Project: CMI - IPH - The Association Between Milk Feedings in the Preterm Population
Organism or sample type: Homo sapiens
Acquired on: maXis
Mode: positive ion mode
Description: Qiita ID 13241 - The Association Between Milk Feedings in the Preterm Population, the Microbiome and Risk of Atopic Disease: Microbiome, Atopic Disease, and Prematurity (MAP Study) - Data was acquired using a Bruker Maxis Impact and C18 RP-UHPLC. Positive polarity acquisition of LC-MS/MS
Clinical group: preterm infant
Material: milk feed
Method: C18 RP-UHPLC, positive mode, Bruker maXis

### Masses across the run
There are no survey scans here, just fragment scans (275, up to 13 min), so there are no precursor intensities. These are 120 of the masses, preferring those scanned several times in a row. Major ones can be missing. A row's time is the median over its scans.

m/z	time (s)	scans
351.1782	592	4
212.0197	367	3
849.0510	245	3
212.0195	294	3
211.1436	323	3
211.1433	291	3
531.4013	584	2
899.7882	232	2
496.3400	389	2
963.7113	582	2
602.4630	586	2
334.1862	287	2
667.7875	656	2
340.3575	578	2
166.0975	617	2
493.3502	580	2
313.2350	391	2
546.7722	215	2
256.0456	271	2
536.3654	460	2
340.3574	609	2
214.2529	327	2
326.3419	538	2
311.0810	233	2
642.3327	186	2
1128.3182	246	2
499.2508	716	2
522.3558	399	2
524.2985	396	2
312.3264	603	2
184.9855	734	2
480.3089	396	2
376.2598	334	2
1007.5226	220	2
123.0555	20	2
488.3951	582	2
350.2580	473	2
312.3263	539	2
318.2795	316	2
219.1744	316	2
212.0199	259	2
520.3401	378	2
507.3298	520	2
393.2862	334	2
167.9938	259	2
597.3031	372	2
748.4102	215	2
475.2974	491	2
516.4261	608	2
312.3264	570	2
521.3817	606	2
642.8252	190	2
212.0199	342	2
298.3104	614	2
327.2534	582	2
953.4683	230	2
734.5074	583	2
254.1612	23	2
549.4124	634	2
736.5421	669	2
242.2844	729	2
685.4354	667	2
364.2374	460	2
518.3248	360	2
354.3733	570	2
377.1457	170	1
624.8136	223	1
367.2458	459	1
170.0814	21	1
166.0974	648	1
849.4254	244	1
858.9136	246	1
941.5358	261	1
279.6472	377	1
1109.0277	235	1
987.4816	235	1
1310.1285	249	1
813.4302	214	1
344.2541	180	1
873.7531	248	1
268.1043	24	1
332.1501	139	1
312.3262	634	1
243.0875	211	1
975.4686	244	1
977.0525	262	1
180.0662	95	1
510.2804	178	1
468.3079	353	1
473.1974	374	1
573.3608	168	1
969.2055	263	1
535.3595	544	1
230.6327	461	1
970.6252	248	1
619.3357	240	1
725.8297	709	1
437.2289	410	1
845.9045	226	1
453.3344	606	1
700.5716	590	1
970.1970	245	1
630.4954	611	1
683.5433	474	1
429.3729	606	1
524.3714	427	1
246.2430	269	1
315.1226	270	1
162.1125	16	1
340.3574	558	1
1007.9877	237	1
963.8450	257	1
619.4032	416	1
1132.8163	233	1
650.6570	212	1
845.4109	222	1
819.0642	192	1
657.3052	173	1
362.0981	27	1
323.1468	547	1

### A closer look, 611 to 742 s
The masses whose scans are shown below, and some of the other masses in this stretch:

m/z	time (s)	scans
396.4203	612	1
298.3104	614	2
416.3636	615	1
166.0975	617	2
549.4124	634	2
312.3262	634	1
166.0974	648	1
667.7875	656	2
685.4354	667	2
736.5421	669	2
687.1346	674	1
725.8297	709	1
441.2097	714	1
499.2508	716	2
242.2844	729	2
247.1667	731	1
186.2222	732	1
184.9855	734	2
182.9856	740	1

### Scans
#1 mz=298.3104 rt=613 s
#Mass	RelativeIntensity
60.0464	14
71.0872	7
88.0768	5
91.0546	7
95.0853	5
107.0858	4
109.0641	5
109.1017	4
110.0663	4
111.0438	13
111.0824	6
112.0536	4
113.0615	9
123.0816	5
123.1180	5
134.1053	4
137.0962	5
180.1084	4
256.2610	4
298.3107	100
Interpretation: Ion formula C19H40NO+; adduct and structure open. A better scan would help confirm this.

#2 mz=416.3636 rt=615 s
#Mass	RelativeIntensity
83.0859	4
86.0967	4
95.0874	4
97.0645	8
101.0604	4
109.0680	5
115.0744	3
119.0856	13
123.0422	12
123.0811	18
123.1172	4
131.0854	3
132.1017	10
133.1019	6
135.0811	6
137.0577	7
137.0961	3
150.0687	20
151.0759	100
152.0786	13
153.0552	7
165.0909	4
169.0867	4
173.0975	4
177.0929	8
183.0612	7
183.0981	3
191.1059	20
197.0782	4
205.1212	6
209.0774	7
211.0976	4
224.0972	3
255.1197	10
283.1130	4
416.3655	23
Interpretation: Small ions: 153.0552 C8H9O3+, 151.0759 C9H11O2+, 135.0811 C9H11O+, 133.1019 C10H13+, 123.0811 C8H11O+, 119.0856 C9H11+.

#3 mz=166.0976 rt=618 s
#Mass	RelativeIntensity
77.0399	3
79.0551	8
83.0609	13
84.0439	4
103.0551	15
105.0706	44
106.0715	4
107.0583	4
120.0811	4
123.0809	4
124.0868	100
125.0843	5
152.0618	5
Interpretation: Ion formula probably C8H12N3O+. Estimated probability 0.63.
Annotated peaks: 79.0551 C6H7+ (loss of C2H5N3O) | 83.0609 C4H7N2+ (loss of C4H5NO) | 124.0868 C6H10N3+ (loss of C2H2O)

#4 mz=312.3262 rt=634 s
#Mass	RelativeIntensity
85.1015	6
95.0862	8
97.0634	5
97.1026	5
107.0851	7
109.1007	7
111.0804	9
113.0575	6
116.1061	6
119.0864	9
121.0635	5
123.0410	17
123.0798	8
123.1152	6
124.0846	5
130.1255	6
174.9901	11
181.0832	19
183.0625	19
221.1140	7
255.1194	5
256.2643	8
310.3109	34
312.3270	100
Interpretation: Ion C20H42NO+, likely [M+H]+ of C20H41NO; structure open.

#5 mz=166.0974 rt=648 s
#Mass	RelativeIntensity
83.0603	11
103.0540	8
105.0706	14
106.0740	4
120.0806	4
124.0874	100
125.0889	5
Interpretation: Ion formula probably C8H12N3O+. Estimated probability 0.63.
Annotated peaks: 83.0603 C4H7N2+ (loss of C4H5NO) | 124.0874 C6H10N3+ (loss of C2H2O)

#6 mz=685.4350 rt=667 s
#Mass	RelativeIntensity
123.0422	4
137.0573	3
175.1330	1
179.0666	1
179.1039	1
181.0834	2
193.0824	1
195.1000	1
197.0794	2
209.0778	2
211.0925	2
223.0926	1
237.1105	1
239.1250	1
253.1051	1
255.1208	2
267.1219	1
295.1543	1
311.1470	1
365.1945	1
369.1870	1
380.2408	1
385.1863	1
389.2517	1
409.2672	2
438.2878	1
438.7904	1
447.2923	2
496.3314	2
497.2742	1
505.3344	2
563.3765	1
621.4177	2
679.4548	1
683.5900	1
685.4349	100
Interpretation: Ion formula probably C42H63NaO4P+. This ion alone may not settle the call.

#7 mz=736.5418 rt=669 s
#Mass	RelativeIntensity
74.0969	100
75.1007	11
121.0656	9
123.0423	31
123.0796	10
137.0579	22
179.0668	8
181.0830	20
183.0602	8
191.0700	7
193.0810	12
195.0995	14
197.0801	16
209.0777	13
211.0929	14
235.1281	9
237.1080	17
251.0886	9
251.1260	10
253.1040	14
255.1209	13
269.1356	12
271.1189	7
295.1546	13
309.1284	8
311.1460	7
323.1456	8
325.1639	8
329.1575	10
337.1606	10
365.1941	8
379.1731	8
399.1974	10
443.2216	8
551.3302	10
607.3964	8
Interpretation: Small ions: 121.0656 C8H9O+, 74.0969 C4H12N+.

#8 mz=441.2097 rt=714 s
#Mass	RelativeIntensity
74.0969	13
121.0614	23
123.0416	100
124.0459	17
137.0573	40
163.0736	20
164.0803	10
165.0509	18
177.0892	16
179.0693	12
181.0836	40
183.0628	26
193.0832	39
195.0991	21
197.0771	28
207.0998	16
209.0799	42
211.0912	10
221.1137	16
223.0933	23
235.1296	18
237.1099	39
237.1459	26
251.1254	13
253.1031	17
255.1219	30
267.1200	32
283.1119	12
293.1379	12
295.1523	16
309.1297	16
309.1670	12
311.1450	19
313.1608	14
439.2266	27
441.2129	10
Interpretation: Neutral losses: C5H8O4 to 309.1670, C6H10O4 to 295.1523. Small ions: 74.0969 C4H12N+.

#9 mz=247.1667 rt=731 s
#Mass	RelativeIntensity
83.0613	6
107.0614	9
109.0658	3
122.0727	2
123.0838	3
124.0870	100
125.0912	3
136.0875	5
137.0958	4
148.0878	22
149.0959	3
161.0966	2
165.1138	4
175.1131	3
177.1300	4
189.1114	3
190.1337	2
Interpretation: Ion formula probably C12H19N6+. Estimated probability 0.74.
Annotated peaks: 83.0613 C4H7N2+ | 107.0614 C6H7N2+ | 124.0870 C6H10N3+ | 136.0875 C7H10N3+ | 148.0878 C8H10N3+ (loss of C4H9N3) | 165.1138 C8H13N4+ (loss of C4H6N2)

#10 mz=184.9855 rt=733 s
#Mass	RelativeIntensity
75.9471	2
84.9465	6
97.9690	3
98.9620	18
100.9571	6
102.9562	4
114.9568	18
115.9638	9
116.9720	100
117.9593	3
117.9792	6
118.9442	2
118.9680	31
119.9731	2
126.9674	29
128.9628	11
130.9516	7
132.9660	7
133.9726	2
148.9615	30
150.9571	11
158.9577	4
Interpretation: Reads as inorganic or metal-containing ion. Estimated probability 0.80.

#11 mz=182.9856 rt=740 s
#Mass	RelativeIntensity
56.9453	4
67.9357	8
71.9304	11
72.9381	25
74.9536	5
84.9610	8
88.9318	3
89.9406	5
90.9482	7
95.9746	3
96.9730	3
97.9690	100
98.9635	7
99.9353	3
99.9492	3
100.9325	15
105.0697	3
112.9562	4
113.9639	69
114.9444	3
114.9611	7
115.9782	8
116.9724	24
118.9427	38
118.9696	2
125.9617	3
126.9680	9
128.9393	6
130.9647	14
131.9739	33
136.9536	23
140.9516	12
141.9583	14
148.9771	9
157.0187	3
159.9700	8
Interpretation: Reads as inorganic or metal-containing ion. Estimated probability 0.80.

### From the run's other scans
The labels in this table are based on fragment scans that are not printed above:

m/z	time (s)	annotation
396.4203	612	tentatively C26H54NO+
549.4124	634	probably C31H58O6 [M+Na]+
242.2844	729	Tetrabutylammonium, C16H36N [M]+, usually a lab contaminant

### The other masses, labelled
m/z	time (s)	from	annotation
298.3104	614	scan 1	probably C19H40NO+
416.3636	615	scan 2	unknown
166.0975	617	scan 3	tentatively C8H12N3O+
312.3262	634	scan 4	probably C20H41NO [M+H]+
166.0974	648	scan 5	tentatively C8H12N3O+
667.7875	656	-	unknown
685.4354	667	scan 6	tentatively C42H63NaO4P+
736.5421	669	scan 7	unknown
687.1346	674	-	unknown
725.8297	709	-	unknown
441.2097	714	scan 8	unknown
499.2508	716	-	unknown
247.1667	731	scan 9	tentatively C12H19N6+
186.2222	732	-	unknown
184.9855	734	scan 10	probably an inorganic or metal-containing ion
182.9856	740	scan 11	probably an inorganic or metal-containing ion